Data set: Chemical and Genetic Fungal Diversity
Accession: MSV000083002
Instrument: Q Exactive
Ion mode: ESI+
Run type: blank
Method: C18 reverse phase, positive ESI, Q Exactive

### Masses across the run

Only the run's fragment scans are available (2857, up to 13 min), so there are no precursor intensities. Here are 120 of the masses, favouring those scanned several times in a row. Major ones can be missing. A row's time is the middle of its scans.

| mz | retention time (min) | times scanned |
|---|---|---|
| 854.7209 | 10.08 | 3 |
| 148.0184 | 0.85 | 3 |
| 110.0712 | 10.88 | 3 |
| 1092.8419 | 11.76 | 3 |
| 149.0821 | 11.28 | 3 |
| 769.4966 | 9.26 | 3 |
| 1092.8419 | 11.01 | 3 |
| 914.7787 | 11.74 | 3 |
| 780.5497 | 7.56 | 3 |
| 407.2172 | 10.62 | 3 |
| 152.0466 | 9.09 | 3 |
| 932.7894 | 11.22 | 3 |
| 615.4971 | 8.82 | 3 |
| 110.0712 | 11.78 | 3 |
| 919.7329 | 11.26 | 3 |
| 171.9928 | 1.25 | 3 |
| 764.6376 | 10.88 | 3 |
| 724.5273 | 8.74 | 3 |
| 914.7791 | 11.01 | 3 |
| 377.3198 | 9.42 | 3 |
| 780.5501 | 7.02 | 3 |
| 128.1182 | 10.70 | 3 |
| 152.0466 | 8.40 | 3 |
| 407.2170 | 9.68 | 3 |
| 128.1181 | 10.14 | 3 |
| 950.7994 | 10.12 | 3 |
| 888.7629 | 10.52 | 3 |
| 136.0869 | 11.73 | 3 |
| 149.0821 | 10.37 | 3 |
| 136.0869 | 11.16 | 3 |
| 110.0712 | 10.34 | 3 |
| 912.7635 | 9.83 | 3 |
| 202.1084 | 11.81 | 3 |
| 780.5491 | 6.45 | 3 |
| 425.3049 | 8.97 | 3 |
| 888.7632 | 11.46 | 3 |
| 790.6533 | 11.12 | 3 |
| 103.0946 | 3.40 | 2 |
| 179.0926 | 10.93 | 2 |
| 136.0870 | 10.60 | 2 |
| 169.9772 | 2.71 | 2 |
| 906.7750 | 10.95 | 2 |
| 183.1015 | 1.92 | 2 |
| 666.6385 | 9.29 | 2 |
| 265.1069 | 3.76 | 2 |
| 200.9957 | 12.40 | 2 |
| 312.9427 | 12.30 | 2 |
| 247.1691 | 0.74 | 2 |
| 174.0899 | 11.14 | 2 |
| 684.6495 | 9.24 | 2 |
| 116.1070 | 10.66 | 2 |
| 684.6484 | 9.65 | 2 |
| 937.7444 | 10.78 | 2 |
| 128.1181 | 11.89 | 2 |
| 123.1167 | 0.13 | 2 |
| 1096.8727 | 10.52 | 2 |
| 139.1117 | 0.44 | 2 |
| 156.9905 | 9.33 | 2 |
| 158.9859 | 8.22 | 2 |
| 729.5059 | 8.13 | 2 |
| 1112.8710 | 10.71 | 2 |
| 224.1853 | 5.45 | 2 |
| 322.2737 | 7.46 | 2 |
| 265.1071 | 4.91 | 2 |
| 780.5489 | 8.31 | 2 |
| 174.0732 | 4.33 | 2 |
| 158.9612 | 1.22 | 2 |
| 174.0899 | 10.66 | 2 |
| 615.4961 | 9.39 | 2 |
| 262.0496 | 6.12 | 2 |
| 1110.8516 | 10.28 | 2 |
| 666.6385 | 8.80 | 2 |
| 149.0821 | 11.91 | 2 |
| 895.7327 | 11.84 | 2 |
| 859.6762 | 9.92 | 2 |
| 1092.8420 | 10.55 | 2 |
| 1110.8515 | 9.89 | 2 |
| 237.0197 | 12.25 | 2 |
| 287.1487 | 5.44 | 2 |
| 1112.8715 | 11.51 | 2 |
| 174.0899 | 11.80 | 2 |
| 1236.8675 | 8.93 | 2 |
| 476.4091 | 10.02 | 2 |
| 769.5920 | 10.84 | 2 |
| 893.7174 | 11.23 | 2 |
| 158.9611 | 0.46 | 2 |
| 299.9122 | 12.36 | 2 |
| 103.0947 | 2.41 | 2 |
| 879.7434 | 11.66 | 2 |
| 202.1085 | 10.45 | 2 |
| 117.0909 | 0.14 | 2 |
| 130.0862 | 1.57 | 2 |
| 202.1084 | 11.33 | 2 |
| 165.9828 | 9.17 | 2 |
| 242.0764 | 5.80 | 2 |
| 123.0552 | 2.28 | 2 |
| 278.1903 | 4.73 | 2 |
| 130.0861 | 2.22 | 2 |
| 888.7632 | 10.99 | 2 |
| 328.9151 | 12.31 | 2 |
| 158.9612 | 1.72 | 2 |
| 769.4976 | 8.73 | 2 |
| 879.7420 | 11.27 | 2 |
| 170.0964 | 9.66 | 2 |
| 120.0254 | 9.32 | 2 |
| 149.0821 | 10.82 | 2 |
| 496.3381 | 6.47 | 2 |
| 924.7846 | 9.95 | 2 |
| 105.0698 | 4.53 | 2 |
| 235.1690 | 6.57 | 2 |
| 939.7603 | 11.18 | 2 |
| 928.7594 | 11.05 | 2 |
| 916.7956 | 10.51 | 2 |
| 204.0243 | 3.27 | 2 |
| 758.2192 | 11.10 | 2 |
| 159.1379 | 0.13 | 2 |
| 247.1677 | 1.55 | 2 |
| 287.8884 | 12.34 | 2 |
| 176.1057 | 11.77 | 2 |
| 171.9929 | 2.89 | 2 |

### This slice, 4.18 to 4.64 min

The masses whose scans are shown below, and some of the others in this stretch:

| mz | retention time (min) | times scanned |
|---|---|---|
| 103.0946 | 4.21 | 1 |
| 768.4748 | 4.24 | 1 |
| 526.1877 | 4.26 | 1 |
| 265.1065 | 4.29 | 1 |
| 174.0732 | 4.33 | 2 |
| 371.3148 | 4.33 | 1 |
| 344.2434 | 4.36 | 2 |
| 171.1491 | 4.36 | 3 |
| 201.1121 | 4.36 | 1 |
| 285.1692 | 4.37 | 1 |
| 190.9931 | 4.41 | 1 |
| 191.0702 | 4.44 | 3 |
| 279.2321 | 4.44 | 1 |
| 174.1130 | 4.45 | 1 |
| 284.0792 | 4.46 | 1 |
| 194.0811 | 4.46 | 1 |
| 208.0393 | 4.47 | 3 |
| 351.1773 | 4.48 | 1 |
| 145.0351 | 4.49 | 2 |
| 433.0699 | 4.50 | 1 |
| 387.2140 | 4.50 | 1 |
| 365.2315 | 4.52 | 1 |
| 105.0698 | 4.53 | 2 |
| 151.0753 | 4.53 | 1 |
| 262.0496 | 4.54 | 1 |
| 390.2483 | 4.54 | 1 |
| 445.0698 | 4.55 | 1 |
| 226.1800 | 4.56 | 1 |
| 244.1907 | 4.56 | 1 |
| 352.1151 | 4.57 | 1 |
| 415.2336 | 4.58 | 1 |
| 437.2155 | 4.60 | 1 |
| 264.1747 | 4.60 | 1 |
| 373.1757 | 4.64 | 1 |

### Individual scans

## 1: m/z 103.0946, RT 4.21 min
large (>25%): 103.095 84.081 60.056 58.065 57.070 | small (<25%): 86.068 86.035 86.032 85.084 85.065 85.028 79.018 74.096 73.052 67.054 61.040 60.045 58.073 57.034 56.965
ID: The ion is C5H12NO+. What was isolated is the M+1 isotope of that ion. Confidence 0.98.

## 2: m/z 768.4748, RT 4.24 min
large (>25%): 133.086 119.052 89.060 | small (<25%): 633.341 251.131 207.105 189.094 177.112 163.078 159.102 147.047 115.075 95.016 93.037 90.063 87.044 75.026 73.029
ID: Small ions: 159.102 C8H15O3+, 133.086 C6H13O3+, 89.060 C4H9O2+, 87.044 C4H7O2+, 73.029 C3H5O2+. No confident formula. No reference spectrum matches.

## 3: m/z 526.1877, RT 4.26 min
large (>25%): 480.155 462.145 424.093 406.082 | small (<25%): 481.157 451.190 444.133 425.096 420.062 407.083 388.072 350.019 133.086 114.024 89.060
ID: Small ions: 133.086 C6H13O3+, 89.060 C4H9O2+. No confident formula. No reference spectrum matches.

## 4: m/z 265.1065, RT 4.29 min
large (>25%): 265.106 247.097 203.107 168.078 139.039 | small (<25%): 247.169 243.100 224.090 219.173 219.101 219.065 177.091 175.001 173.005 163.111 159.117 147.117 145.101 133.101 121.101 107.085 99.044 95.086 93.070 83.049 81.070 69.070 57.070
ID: The ion is C14H17O5+. Confidence 1.00.
Assigned peaks: 265.106 precursor | 247.097 C14H15O4+ (H2O lost) | 219.101 C13H15O3+ (CH2O2 lost) | 219.065 C12H11O4+ (C2H6O lost) | 203.107 C13H15O2+ (CH2O3 lost) | 177.091 C11H13O2+ (C3H4O3 lost) | 168.078 C9H12O3+• | 163.111 C11H15O+ (C3H2O4 lost) | 159.117 C12H15+ (C2H2O5 lost) | 147.117 C11H15+ (C3H2O5 lost) | 145.101 C11H13+ (C3H4O5 lost) | 139.039 C7H7O3+ (C7H10O2 lost) | 133.101 C10H13+ (C4H4O5 lost) | 121.101 C9H13+ (C5H4O5 lost) | 107.085 C8H11+ (C6H6O5 lost) | 99.044 C5H7O2+ (C9H10O3 lost) | 95.086 C7H11+ (C7H6O5 lost) | 93.070 C7H9+ (C7H8O5 lost) | 83.049 C5H7O+ (C9H10O4 lost) | 81.070 C6H9+ (C8H8O5 lost) | 69.070 C5H9+ (C9H8O5 lost) | 57.070 C4H9+

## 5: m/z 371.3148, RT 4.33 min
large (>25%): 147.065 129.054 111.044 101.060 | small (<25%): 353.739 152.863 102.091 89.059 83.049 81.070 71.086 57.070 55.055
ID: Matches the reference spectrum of Di(2-ethylhexyl) adipate. Formula C22H42O4, ion [M+H]+, structure CCCCC(CC)COC(=O)CCCCC(=O)OCC(CC)CCCC. Stereochemistry is not determined. Class: Fatty Acyls.
Assigned peaks: 147.065 C6H11O4+ | 129.054 C6H9O3+ | 111.044 C6H7O2+ | 101.060 C5H9O2+ | 83.049 C5H7O+ | 71.086 C5H11+ | 57.070 C4H9+ (piece *CCCC) | 55.055 C4H7+

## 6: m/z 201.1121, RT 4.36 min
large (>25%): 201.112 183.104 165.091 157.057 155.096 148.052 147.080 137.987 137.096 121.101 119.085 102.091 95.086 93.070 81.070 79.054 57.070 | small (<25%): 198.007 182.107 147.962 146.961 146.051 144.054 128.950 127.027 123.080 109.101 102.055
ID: C10H17O4+; most likely C10H16O4 as [M+H]+. No structure assigned.

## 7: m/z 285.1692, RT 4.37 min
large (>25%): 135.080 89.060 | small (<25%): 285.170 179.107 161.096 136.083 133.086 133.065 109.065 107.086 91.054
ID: C15H25O5+; most likely C15H24O5 as [M+H]+. No structure assigned. Confidence 1.00. Class: Phenol ethers.
Possible structures for C15H24O5 [M+H]+ (probability): CC1=CC2OCCOCCOCCOCCOC2C=C1 0.14 | 2-[2-[2-[2-(3-methylphenoxy)ethoxy]ethoxy]ethoxy]ethanol, Cc1cccc(OCCOCCOCCOCCO)c1 0.11 | 2-[2-[2-[2-(4-methylphenoxy)ethoxy]ethoxy]ethoxy]ethanol, Cc1ccc(OCCOCCOCCOCCO)cc1 0.11 | other 0.64
Assigned peaks: 285.170 precursor | 179.107 C11H15O2+ (C4H10O3 lost) | 135.080 C9H11O+ (C6H14O4 lost) | 133.086 C6H13O3+ (C9H12O2 lost) | 107.086 C8H11+ (C7H14O5 lost) | 89.060 C4H9O2+ (C11H16O3 lost)

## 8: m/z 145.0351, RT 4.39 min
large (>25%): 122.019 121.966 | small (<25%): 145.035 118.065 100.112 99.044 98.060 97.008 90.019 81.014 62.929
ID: Small ions: 99.044 C5H7O2+. No confident formula. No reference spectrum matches.

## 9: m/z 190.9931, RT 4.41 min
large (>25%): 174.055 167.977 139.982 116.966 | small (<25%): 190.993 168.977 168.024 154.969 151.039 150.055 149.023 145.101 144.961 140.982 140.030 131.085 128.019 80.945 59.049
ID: Likely inorganic or metal-containing ion. Confidence 0.80.

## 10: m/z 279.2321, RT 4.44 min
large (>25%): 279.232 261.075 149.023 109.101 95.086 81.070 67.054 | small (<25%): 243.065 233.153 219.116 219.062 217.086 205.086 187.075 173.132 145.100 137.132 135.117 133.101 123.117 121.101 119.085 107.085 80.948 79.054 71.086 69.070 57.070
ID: The ion is C18H31O2+. Confidence 1.00.
Assigned peaks: 279.232 precursor | 145.100 C11H13+ | 137.132 C10H17+ (C8H14O2 lost) | 135.117 C10H15+ (C8H16O2 lost) | 133.101 C10H13+ (C8H18O2 lost) | 123.117 C9H15+ (C9H16O2 lost) | 121.101 C9H13+ (C9H18O2 lost) | 119.085 C9H11+ (C9H20O2 lost) | 109.101 C8H13+ (C10H18O2 lost) | 107.085 C8H11+ (C10H20O2 lost) | 95.086 C7H11+ (C11H20O2 lost) | 81.070 C6H9+ (C12H22O2 lost) | 79.054 C6H7+ | 71.086 C5H11+ | 69.070 C5H9+ | 67.054 C5H7+ | 57.070 C4H9+

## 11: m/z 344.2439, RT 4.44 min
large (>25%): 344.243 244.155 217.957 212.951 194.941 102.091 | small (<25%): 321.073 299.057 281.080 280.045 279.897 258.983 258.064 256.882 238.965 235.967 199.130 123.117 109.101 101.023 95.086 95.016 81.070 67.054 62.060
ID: The ion is C18H34NO5+. A better scan would help confirm this.

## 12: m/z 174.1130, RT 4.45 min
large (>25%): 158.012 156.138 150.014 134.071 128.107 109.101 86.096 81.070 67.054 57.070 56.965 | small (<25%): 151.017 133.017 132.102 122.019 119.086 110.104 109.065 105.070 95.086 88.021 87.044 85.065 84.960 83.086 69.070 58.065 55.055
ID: C8H16NO3+; most likely C8H15NO3 as [M+H]+. No structure assigned. Confidence 0.93.
Possible structures for C8H15NO3 [M+H]+ (probability): N-acetyl-l-leucine, CC(=O)NC(CC(C)C)C(=O)O 0.39 | N-Acetyl-allo-isoleucine, CCC(C)C(NC(C)=O)C(=O)O 0.05 | N-acetyl-d-norleucine, CCCCC(NC(C)=O)C(=O)O 0.05 | other 0.51
Assigned peaks: 132.102 C6H14NO2+ (C2H2O lost) | 128.107 C7H14NO+ (CH2O2 lost) | 109.065 C7H9O+ | 95.086 C7H11+ (CH5NO3 lost) | 87.044 C4H7O2+ (C4H9NO lost) | 86.096 C5H12N+ (C3H4O3 lost) | 85.065 C5H9O+ (C3H7NO2 lost) | 83.086 C6H11+ (C2H5NO3 lost) | 81.070 C6H9+ (C2H7NO3 lost) | 69.070 C5H9+ (C3H7NO3 lost) | 67.054 C5H7+ (C3H9NO3 lost) | 58.065 C3H8N+ (C5H8O3 lost) | 57.070 C4H9+ (C4H7NO3 lost) | 55.055 C4H7+ (C4H9NO3 lost)

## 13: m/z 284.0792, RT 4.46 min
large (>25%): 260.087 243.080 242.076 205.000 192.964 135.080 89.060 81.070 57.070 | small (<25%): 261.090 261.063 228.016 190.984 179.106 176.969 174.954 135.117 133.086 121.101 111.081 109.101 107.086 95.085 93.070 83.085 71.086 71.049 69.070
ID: Small ions: 135.117 C10H15+, 135.080 C9H11O+, 133.086 C6H13O3+, 121.101 C9H13+, 111.081 C7H11O+, 109.101 C8H13+, 107.086 C8H11+, 95.085 C7H11+, 93.070 C7H9+, 89.060 C4H9O2+, 83.085 C6H11+, 81.070 C6H9+, 71.086 C5H11+, 71.049 C4H7O+, 69.070 C5H9+, 57.070 C4H9+. No confident formula. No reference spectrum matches.

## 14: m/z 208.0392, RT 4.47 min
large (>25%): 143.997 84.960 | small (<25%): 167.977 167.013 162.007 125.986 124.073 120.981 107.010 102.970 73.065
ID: Probably not a sample metabolite as such: calcium adduct ion, CaC7H10N3O2+. Confidence 0.63.

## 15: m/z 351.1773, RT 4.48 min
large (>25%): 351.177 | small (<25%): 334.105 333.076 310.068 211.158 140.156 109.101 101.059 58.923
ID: The ion is C17H28NaO6+. Another ion of the same compound would help confirm this.

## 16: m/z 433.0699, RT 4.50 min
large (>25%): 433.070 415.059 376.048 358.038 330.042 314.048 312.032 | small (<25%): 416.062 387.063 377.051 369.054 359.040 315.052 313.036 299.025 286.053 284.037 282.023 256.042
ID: Probably not a sample metabolite as such: iron adduct ion, FeC18H21N2O7+. Confidence 0.57.

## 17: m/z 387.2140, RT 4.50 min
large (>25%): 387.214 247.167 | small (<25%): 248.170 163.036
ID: C21H32NaO5+; most likely C21H32O5 as [M+Na]+. No structure assigned. Confidence 0.98.
Possible structures for C21H32O5 [M+Na]+ (probability): Talarolutin B, CC1CC(=O)C2=C(O1)OC1(C)CCC3C(C)(C)C(O)CC(O)C3(C)C1C2 0.22 | Tricycloalternarene 6a, CC(CCC(O)C(C)(C)O)C1=CCC2(C)OC3=C(CC12)C(=O)CCC3O 0.11 | Tricycloalternarene E, CC(CO)CCCC(C)C1=CCC2(C)OC3=C(CC12O)C(=O)C(O)CC3 0.11 | Tricycloalternarene 6b, CC(CCC(O)C(C)(C)O)C1=CCC2(C)OC3=C(CC12)C(=O)C(O)CC3 0.08 | other 0.48
Assigned peaks: 387.214 precursor | 247.167 C14H24NaO2+ (C7H8O3 lost) | 163.036 C7H8NaO3+

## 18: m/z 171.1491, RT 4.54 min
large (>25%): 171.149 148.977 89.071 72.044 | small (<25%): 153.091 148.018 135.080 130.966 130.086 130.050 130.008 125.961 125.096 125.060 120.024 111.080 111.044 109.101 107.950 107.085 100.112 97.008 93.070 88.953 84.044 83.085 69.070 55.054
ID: Tentatively 3-Cyclohexyl-1,1-dimethylurea, CN(C)C(=O)NC1CCCCC1 or a related isomer (C9H18N2O, [M+H]+). Confidence 0.56.
Possible structures for C9H18N2O [M+H]+ (probability): 3-Cyclohexyl-1,1-dimethylurea, CN(C)C(=O)NC1CCCCC1 0.48 | other 0.52
Assigned peaks: 171.149 precursor | 125.096 C8H13O+ (CH6N2 lost) | 111.080 C7H11O+ (C2H8N2 lost) | 109.101 C8H13+ (CH6N2O lost) | 107.085 C8H11+ | 100.112 C6H14N+ (C3H5NO lost) | 93.070 C7H9+ | 89.071 C3H9N2O+ (C6H10 lost) | 84.044 C4H6NO+ (C5H13N lost) | 83.085 C6H11+ (C3H8N2O lost) | 72.044 C3H6NO+ (C6H13N lost) | 69.070 C5H9+ (C4H10N2O lost) | 55.054 C4H7+ (C5H12N2O lost)

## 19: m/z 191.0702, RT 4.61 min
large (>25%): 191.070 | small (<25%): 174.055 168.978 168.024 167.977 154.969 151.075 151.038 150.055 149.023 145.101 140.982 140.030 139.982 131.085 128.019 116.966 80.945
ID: Best ion formula, uncertain: C11H11O3+. A better scan would help confirm this.

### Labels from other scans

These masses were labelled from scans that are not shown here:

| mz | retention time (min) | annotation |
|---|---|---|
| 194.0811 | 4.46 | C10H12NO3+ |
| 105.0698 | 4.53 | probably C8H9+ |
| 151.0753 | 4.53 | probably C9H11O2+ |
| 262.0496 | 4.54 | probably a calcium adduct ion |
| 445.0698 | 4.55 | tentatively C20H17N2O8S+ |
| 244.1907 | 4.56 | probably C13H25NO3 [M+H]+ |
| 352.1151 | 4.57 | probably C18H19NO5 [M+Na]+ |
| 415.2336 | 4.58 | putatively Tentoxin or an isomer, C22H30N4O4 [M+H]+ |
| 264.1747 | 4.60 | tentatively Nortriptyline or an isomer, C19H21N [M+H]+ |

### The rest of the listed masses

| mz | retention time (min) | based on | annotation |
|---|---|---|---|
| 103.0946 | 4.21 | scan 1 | perhaps an isotope peak of C5H12NO+ |
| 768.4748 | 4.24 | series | likely a PEG-type polymer or detergent, in a series with steps of C2H4O |
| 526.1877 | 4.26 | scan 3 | not assigned |
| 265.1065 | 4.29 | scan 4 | C14H17O5+ |
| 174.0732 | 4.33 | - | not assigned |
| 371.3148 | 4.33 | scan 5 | putatively Di(2-ethylhexyl) adipate, C22H42O4 [M+H]+, usually a lab contaminant |
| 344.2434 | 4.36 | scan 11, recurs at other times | probably C18H34NO5+ (perhaps background, or a peak's tail) |
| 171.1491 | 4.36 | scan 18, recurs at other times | tentatively 3-Cyclohexyl-1,1-dimethylurea or an isomer, C9H18N2O [M+H]+ (perhaps background, or a peak's tail) |
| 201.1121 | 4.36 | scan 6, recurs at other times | probably C10H16O4 [M+H]+ (perhaps background, or a peak's tail) |
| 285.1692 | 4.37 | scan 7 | probably C15H24O5 [M+H]+ |
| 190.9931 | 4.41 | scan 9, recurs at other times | probably an inorganic or metal-containing ion (perhaps background, or a peak's tail) |
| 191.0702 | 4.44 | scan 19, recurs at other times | tentatively C11H11O3+ (perhaps background, or a peak's tail) |
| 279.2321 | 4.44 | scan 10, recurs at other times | C18H31O2+ (perhaps background, or a peak's tail) |
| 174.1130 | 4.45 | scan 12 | probably C8H15NO3 [M+H]+ |
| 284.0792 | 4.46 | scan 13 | not assigned |
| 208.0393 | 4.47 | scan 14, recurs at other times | probably a calcium adduct ion (perhaps background, or a peak's tail) |
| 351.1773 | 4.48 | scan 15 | probably C17H28NaO6+ |
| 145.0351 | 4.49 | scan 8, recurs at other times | not assigned (perhaps background, or a peak's tail) |
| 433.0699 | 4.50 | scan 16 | probably an iron adduct ion |
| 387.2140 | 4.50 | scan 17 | probably C21H32O5 [M+Na]+ |
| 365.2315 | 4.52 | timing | probably [M+H]+ of the molecule that gives 387.2140 (C21H32O5) |
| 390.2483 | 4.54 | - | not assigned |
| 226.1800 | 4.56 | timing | probably [M+H-H2O]+ of the molecule that gives 244.1907 (C13H25NO3) |
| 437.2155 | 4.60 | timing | probably [M+Na]+ of the molecule that gives 415.2336 (putatively Tentoxin or an isomer) |
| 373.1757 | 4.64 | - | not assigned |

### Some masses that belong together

- At 4.50 min, 2 masses probably come from one molecule, C21H32O5: 387.2140 [M+Na]+ and 365.2315 [M+H]+.
- At 4.56 min, 2 masses probably come from one molecule, C13H25NO3: 244.1907 [M+H]+ and 226.1800 [M+H-H2O]+.
- At 4.58 min, 2 masses probably come from one molecule, putatively Tentoxin or an isomer (C22H30N4O4): 415.2336 [M+H]+ and 437.2155 [M+Na]+.